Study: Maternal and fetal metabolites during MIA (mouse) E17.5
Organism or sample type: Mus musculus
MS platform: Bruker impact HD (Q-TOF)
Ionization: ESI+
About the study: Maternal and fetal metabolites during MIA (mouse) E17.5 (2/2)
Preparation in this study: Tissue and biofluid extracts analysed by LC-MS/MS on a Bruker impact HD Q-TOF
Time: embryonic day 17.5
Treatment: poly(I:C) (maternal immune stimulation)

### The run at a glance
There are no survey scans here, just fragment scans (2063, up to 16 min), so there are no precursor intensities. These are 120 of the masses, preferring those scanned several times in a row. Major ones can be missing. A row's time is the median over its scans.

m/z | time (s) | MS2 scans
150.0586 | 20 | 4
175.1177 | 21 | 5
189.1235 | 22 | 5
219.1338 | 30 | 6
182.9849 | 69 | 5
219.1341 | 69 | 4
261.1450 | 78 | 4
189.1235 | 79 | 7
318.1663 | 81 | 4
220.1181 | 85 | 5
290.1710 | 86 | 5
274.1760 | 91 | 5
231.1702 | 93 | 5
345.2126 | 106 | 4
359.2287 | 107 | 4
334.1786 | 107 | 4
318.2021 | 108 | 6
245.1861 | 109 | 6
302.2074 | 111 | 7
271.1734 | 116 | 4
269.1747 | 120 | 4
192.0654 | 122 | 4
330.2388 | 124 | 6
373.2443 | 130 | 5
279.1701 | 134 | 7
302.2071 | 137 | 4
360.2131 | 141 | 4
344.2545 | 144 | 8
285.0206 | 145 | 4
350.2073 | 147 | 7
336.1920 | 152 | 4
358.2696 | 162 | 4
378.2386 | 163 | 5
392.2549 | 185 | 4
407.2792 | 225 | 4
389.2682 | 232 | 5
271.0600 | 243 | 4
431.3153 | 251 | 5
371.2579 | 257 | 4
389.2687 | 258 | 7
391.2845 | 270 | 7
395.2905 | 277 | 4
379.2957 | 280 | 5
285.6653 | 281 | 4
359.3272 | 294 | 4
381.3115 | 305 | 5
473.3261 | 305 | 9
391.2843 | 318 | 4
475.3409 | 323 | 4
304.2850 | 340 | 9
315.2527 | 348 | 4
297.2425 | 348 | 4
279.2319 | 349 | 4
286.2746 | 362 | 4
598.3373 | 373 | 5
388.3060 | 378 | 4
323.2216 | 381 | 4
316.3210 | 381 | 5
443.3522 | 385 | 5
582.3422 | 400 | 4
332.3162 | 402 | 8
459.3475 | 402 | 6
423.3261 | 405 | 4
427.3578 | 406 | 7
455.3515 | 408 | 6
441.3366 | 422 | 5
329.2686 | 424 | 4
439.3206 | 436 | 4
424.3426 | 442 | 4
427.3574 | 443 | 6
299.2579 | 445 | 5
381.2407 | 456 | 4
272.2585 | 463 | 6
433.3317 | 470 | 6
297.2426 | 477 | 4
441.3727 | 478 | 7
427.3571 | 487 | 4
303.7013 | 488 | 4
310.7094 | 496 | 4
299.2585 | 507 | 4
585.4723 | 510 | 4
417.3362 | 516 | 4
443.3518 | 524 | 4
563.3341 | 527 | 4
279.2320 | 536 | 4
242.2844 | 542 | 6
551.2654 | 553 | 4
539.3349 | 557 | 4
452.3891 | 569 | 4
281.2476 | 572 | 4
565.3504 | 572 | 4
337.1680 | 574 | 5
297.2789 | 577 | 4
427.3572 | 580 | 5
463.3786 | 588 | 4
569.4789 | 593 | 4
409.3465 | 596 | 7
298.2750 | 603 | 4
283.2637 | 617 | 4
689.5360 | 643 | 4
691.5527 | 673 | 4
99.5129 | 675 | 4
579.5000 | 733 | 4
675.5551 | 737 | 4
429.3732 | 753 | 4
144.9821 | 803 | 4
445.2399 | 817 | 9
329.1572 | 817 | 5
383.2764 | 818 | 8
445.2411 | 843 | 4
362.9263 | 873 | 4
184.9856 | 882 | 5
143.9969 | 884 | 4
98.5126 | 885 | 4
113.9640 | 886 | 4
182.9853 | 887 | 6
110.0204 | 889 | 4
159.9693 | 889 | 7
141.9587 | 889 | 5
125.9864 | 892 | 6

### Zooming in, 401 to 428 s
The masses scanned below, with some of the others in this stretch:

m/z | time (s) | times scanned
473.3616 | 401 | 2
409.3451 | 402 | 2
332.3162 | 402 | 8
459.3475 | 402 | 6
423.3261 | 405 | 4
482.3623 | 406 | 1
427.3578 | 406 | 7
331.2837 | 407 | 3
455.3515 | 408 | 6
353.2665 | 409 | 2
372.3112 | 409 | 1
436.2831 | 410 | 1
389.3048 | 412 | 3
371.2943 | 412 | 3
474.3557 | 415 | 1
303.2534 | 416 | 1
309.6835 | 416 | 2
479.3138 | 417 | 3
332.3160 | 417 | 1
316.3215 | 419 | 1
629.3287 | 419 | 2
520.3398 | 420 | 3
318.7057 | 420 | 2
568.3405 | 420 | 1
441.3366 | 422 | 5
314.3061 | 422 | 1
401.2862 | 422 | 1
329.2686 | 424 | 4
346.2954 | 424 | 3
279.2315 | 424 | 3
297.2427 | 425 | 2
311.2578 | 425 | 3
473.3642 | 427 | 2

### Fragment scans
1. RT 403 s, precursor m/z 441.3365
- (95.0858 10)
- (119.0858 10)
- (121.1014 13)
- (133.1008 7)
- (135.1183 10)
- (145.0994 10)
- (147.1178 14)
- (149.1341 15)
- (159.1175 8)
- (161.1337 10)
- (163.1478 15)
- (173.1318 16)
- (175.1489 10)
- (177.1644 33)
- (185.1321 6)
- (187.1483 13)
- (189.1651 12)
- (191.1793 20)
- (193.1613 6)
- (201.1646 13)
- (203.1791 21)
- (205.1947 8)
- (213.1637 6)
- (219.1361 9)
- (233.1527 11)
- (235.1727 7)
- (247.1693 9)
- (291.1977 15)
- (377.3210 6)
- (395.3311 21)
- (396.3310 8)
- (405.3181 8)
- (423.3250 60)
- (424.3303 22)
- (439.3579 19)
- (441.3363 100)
The ion is C29H45O3+.
Peaks: m/z 95.0858 C7H11+ | m/z 119.0858 C9H11+ | m/z 121.1014 C9H13+ | m/z 133.1008 C10H13+ | m/z 135.1183 C10H15+ | m/z 147.1178 C11H15+ | m/z 159.1175 C12H15+ | m/z 161.1337 C12H17+ | m/z 163.1478 C12H19+ | m/z 173.1318 C13H17+ | m/z 175.1489 C13H19+ | m/z 177.1644 C13H21+ | m/z 185.1321 C14H17+ | m/z 187.1483 C14H19+ | m/z 189.1651 C14H21+ | m/z 191.1793 C14H23+ | m/z 201.1646 C15H21+ | m/z 203.1791 C15H23+ | m/z 205.1947 C15H25+ | m/z 213.1637 C16H21+ | m/z 233.1527 C15H21O2+ | m/z 247.1693 C16H23O2+ | m/z 291.1977 C18H27O3+ | m/z 377.3210 C28H41+ | m/z 395.3311 C28H43O+ | m/z 405.3181 C29H41O+ | m/z 423.3250 C29H43O2+ | m/z 441.3363 C29H45O3+ (precursor)

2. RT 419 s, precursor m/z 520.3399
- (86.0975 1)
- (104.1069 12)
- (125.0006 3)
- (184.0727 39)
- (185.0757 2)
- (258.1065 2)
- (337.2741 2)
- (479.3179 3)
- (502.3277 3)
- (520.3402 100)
[M+H]+ of LPC 18:2, C26H50NO7P (rule-based lipid annotation).
Peaks: m/z 104.1069 C5H14NO+ | m/z 125.0006 C2H6O4P+ | m/z 184.0727 C5H15NO4P+ | m/z 337.2741 C21H37O3+ | m/z 502.3277 C26H49NO6P+ | m/z 520.3402 C26H51NO7P+ (precursor)

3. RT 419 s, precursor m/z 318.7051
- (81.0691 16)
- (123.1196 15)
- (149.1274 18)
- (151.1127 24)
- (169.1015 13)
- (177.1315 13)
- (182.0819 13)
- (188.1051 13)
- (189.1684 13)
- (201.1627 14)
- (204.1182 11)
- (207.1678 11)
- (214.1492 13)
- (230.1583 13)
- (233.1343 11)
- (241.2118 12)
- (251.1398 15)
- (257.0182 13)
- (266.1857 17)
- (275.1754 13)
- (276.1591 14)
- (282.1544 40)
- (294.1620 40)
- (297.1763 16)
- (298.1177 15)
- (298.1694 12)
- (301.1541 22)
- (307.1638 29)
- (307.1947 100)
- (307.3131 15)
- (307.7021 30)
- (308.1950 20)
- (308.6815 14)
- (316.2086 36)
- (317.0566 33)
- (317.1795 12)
No confident match or formula.

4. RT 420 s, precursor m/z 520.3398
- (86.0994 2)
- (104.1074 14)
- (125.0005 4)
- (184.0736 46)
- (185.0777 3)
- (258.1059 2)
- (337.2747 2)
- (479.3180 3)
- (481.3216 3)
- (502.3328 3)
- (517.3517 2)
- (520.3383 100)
Level 3: LPC 18:2 | C26H50NO7P | [M+H]+.
Peaks: m/z 104.1074 C5H14NO+ | m/z 125.0005 C2H6O4P+ | m/z 184.0736 C5H15NO4P+ | m/z 337.2747 C21H37O3+ | m/z 502.3328 C26H49NO6P+ | m/z 520.3383 C26H51NO7P+ (precursor)

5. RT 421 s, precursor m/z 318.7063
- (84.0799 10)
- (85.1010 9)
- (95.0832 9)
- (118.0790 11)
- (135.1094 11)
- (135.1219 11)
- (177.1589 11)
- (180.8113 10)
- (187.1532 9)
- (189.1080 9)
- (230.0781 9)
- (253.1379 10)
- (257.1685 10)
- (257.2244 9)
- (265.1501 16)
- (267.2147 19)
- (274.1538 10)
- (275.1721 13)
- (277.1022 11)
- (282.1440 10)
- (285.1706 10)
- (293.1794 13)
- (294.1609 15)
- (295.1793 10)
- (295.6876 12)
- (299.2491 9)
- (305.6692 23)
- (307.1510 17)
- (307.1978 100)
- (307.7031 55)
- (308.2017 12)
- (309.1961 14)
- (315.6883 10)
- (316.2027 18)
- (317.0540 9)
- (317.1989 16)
Low-mass fragments fit 85.1010 C6H13+, 84.0799 C5H10N+.

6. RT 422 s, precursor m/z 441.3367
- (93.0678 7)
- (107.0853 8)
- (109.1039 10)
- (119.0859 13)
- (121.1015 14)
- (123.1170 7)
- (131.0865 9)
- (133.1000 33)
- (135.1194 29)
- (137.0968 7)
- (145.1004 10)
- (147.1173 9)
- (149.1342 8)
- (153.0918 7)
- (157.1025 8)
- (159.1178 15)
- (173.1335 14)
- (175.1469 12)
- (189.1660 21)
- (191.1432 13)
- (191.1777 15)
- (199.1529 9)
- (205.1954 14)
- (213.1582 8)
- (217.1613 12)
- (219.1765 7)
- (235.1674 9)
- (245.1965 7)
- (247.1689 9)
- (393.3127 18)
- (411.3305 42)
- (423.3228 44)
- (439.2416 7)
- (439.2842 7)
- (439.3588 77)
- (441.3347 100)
Tentative composition C29H45O3+.

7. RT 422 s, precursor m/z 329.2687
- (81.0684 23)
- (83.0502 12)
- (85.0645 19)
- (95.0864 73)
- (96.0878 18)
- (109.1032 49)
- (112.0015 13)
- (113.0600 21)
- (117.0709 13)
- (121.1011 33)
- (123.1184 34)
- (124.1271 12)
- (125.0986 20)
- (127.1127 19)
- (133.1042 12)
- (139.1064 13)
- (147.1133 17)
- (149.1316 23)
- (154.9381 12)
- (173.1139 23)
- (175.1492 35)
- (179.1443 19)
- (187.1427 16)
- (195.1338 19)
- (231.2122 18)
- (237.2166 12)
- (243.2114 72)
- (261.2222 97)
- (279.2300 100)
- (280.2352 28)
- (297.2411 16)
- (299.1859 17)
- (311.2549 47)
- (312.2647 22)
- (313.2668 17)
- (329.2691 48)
The ion is C19H37O4+.
Peaks: m/z 83.0502 C5H7O+ | m/z 85.0645 C5H9O+ | m/z 95.0864 C7H11+ | m/z 113.0600 C6H9O2+ | m/z 117.0709 C9H9+ | m/z 121.1011 C9H13+ | m/z 127.1127 C8H15O+ | m/z 149.1316 C11H17+ | m/z 175.1492 C13H19+ | m/z 179.1443 C12H19O+ | m/z 231.2122 C17H27+ | m/z 243.2114 C18H27+ | m/z 261.2222 C18H29O+ | m/z 279.2300 C18H31O2+ | m/z 297.2411 C18H33O3+ | m/z 329.2691 C19H37O4+ (precursor)

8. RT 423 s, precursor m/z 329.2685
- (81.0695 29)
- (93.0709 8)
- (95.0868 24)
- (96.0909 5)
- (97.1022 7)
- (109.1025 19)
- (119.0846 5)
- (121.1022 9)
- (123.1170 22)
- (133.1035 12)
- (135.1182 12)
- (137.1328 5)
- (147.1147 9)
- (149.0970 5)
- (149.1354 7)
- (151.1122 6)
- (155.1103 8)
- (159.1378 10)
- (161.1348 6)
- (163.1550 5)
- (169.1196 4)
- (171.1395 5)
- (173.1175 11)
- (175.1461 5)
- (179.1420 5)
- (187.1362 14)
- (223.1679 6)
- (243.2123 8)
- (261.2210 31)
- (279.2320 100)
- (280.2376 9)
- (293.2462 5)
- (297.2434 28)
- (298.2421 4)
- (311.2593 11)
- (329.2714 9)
The ion is C19H37O4+.
Peaks: m/z 81.0695 C6H9+ | m/z 93.0709 C7H9+ | m/z 95.0868 C7H11+ | m/z 97.1022 C7H13+ | m/z 109.1025 C8H13+ | m/z 119.0846 C9H11+ | m/z 121.1022 C9H13+ | m/z 123.1170 C9H15+ | m/z 135.1182 C10H15+ | m/z 137.1328 C10H17+ | m/z 149.0970 C10H13O+ | m/z 151.1122 C10H15O+ | m/z 159.1378 C9H19O2+ | m/z 171.1395 C10H19O2+ | m/z 173.1175 C9H17O3+ | m/z 179.1420 C12H19O+ | m/z 243.2123 C18H27+ | m/z 261.2210 C18H29O+ | m/z 279.2320 C18H31O2+ | m/z 293.2462 C19H33O2+ | m/z 297.2434 C18H33O3+ | m/z 311.2593 C19H35O3+ | m/z 329.2714 C19H37O4+ (precursor)

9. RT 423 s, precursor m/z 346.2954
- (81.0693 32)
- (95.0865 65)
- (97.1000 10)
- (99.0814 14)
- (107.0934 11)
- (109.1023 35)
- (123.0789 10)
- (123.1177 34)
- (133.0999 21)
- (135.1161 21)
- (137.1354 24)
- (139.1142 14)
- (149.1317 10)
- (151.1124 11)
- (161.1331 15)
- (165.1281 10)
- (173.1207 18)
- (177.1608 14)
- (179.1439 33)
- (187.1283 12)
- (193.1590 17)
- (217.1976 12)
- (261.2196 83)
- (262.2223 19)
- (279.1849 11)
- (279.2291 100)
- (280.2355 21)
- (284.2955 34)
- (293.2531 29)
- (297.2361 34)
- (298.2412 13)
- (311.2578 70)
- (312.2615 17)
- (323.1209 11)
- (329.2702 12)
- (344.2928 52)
The ion is C19H40NO4+.
Peaks: m/z 81.0693 C6H9+ | m/z 95.0865 C7H11+ | m/z 97.1000 C7H13+ | m/z 99.0814 C6H11O+ | m/z 109.1023 C8H13+ | m/z 123.1177 C9H15+ | m/z 135.1161 C10H15+ | m/z 149.1317 C11H17+ | m/z 151.1124 C10H15O+ | m/z 161.1331 C12H17+ | m/z 165.1281 C11H17O+ | m/z 179.1439 C12H19O+ | m/z 261.2196 C18H29O+ | m/z 284.2955 C18H38NO+ | m/z 311.2578 C19H35O3+ | m/z 329.2702 C19H37O4+

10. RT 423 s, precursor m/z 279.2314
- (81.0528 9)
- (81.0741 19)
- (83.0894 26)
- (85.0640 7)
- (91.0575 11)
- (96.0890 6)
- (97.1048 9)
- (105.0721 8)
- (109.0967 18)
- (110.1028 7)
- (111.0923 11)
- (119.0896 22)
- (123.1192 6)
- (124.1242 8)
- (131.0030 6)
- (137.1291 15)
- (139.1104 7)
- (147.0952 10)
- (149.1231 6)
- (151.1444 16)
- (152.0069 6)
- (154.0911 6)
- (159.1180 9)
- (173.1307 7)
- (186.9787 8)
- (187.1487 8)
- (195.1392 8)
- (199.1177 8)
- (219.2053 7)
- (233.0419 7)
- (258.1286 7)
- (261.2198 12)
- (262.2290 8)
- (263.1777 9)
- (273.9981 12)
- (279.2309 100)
The ion is C18H31O2+. Some main peaks are unassigned, so the spectrum may be mixed.

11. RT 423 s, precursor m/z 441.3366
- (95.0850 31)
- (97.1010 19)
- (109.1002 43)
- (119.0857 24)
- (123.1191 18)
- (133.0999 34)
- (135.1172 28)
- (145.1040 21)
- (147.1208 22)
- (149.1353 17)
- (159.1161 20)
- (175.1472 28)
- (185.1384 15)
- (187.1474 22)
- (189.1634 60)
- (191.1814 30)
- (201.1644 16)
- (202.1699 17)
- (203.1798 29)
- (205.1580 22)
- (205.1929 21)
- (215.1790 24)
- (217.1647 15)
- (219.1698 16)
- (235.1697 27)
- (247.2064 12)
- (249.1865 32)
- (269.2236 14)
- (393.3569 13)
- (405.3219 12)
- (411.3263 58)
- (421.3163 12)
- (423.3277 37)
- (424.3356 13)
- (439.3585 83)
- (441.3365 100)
The ion is C29H45O3+.
Peaks: m/z 95.0850 C7H11+ | m/z 97.1010 C7H13+ | m/z 109.1002 C8H13+ | m/z 119.0857 C9H11+ | m/z 135.1172 C10H15+ | m/z 159.1161 C12H15+ | m/z 175.1472 C13H19+ | m/z 187.1474 C14H19+ | m/z 189.1634 C14H21+ | m/z 201.1644 C15H21+ | m/z 203.1798 C15H23+ | m/z 205.1580 C14H21O+ | m/z 215.1790 C16H23+ | m/z 235.1697 C15H23O2+ | m/z 247.2064 C17H27O+ | m/z 249.1865 C16H25O2+ | m/z 411.3263 C28H43O2+ | m/z 423.3277 C29H43O2+ | m/z 441.3365 C29H45O3+ (precursor)

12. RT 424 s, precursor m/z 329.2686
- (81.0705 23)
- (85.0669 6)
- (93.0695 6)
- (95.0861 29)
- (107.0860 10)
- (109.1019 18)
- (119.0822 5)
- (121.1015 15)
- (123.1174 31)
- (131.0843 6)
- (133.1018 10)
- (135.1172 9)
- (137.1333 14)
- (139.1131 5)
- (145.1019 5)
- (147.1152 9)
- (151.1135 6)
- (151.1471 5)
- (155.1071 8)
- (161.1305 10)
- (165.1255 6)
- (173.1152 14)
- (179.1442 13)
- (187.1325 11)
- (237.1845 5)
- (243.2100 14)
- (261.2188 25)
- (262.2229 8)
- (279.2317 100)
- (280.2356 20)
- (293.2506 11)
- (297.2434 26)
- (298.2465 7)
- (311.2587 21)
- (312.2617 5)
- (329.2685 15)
The ion is C19H37O4+.
Peaks: m/z 81.0705 C6H9+ | m/z 93.0695 C7H9+ | m/z 95.0861 C7H11+ | m/z 107.0860 C8H11+ | m/z 109.1019 C8H13+ | m/z 121.1015 C9H13+ | m/z 123.1174 C9H15+ | m/z 133.1018 C10H13+ | m/z 135.1172 C10H15+ | m/z 137.1333 C10H17+ | m/z 139.1131 C9H15O+ | m/z 145.1019 C11H13+ | m/z 151.1471 C11H19+ | m/z 155.1071 C9H15O2+ | m/z 179.1442 C12H19O+ | m/z 187.1325 C10H19O3+ | m/z 243.2100 C18H27+ | m/z 279.2317 C18H31O2+ | m/z 297.2434 C18H33O3+ | m/z 311.2587 C19H35O3+ | m/z 329.2685 C19H37O4+ (precursor)

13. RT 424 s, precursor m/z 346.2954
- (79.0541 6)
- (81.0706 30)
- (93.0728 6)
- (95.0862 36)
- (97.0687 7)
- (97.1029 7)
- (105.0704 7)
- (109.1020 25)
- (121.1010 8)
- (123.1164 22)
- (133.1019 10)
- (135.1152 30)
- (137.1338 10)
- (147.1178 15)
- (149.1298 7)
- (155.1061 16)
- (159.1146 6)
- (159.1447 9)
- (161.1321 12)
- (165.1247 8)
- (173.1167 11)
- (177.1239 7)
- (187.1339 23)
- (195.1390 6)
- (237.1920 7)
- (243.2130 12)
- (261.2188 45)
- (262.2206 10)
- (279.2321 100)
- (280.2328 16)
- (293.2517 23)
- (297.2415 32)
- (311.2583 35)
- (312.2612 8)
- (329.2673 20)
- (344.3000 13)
Likely formula C19H36O4 ([M+NH4]+, ion C19H40NO4+).
Peaks: m/z 79.0541 C6H7+ | m/z 81.0706 C6H9+ | m/z 95.0862 C7H11+ | m/z 105.0704 C8H9+ | m/z 109.1020 C8H13+ | m/z 121.1010 C9H13+ | m/z 123.1164 C9H15+ | m/z 133.1019 C10H13+ | m/z 137.1338 C10H17+ | m/z 147.1178 C11H15+ | m/z 155.1061 C9H15O2+ | m/z 161.1321 C12H17+ | m/z 173.1167 C9H17O3+ | m/z 187.1339 C10H19O3+ | m/z 243.2130 C18H27+ | m/z 279.2321 C18H31O2+ | m/z 297.2415 C18H33O3+ | m/z 311.2583 C19H35O3+ | m/z 329.2673 C19H37O4+

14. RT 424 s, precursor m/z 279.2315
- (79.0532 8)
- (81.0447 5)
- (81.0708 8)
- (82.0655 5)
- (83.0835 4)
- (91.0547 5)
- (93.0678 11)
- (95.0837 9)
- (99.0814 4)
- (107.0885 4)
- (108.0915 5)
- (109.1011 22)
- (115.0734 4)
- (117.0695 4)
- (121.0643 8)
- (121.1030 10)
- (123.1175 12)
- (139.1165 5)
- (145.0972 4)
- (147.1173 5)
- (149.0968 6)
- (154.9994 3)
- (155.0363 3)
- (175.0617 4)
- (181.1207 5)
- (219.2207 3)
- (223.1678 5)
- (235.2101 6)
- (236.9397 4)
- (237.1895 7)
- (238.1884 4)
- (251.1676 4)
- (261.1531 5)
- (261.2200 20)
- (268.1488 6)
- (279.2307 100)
The ion is C18H31O2+.

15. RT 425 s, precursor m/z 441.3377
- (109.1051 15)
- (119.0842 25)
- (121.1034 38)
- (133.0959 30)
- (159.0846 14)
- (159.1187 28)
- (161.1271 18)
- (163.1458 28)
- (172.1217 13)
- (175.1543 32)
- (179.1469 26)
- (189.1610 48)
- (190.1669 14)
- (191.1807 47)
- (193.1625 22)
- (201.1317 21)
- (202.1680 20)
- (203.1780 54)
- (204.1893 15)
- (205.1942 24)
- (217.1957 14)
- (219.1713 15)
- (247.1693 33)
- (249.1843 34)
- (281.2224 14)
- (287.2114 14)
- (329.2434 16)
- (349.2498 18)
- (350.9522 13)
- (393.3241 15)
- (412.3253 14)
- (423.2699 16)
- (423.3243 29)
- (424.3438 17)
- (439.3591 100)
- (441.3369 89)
The ion is C29H45O3+. Some main peaks are unassigned, so the spectrum may be mixed.

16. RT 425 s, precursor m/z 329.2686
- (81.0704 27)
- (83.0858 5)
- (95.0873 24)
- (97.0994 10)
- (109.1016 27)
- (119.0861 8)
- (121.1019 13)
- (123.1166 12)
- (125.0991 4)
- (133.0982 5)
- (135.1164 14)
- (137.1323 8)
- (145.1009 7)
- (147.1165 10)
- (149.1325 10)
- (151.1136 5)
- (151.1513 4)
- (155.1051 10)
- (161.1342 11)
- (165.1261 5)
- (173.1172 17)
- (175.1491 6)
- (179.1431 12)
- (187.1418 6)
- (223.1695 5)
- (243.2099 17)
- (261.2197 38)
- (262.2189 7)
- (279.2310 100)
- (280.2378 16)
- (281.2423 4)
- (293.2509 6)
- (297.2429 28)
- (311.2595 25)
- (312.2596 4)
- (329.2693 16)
Elutes with scan 13, and the two masses fit one molecule, C19H36O4, as [M+NH4]+ there and [M+H]+ here. That would make the ion C19H37O4+.
Peaks: m/z 81.0704 C6H9+ | m/z 83.0858 C6H11+ | m/z 109.1016 C8H13+ | m/z 119.0861 C9H11+ | m/z 121.1019 C9H13+ | m/z 123.1166 C9H15+ | m/z 135.1164 C10H15+ | m/z 137.1323 C10H17+ | m/z 145.1009 C11H13+ | m/z 147.1165 C11H15+ | m/z 149.1325 C11H17+ | m/z 173.1172 C9H17O3+ | m/z 175.1491 C13H19+ | m/z 179.1431 C12H19O+ | m/z 243.2099 C18H27+ | m/z 261.2197 C18H29O+ | m/z 279.2310 C18H31O2+ | m/z 297.2429 C18H33O3+ | m/z 311.2595 C19H35O3+ | m/z 329.2693 C19H37O4+ (precursor)

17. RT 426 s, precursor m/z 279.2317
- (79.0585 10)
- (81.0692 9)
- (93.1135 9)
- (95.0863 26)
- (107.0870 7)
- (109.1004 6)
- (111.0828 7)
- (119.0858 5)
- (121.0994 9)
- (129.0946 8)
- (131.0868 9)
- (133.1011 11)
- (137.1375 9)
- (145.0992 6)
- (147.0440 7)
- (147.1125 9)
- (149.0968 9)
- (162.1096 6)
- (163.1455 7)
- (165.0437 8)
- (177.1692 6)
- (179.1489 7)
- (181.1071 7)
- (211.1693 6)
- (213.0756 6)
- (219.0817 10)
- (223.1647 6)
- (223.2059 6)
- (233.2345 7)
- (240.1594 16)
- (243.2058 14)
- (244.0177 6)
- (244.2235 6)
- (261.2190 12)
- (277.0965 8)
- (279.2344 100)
The ion is C18H31O2+.

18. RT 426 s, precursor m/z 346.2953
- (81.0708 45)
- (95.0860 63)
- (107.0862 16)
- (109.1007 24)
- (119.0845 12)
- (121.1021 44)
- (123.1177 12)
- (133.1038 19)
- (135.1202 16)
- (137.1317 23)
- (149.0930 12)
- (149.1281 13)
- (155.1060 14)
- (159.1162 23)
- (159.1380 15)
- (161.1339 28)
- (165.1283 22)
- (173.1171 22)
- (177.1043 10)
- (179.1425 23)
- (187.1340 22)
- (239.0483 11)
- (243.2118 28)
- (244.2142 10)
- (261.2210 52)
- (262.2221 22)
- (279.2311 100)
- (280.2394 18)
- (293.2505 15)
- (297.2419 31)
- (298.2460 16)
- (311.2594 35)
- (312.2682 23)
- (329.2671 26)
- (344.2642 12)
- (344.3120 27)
Likely formula C19H36O4 ([M+NH4]+, ion C19H40NO4+).
Peaks: m/z 81.0708 C6H9+ | m/z 95.0860 C7H11+ | m/z 107.0862 C8H11+ | m/z 109.1007 C8H13+ | m/z 119.0845 C9H11+ | m/z 121.1021 C9H13+ | m/z 123.1177 C9H15+ | m/z 137.1317 C10H17+ | m/z 155.1060 C9H15O2+ | m/z 159.1162 C12H15+ | m/z 159.1380 C9H19O2+ | m/z 161.1339 C12H17+ | m/z 165.1283 C11H17O+ | m/z 173.1171 C9H17O3+ | m/z 179.1425 C12H19O+ | m/z 187.1340 C10H19O3+ | m/z 243.2118 C18H27+ | m/z 261.2210 C18H29O+ | m/z 279.2311 C18H31O2+ | m/z 297.2419 C18H33O3+ | m/z 311.2594 C19H35O3+ | m/z 329.2671 C19H37O4+

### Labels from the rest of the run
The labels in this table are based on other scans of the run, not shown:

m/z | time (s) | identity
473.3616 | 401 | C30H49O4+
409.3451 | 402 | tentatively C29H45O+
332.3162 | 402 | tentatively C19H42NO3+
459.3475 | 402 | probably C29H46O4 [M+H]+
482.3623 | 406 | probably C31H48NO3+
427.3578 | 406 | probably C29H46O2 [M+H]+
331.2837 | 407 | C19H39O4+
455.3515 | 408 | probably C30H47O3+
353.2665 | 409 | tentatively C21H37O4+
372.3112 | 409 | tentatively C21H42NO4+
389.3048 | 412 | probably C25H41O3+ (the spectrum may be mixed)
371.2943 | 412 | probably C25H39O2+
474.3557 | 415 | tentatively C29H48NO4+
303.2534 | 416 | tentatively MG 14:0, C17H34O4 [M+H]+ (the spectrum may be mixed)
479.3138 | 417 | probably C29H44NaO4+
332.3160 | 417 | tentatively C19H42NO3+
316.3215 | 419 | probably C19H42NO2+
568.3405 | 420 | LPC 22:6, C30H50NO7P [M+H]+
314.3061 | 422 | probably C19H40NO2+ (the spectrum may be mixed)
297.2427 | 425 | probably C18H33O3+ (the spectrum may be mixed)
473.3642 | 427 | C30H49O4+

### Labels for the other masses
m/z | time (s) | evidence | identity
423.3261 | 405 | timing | probably [M+H-2H2O]+ of the molecule that gives 459.3475 (C29H46O4)
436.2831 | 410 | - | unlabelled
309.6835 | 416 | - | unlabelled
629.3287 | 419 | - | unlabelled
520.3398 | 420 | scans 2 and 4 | LPC 18:2, C26H50NO7P [M+H]+
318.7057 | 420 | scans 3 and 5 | unlabelled
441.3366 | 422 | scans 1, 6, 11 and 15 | C29H45O3+
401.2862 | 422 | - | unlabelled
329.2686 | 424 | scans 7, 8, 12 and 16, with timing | probably [M+H]+ of the molecule that gives 346.2954 (C19H36O4)
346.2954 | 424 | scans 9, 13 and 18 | probably C19H36O4 [M+NH4]+
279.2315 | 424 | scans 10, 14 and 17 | probably C18H31O2+ (the spectrum may be mixed)
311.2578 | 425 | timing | probably [M+H-H2O]+ of the molecule that gives 346.2954 (C19H36O4)

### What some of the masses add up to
- At 402 s, 2 masses probably come from one molecule, C29H46O4: 459.3475 [M+H]+ and 423.3261 [M+H-2H2O]+.
- At 424 s, 3 masses probably come from one molecule, C19H36O4: 346.2954 [M+NH4]+, 329.2686 [M+H]+ and 311.2578 [M+H-H2O]+.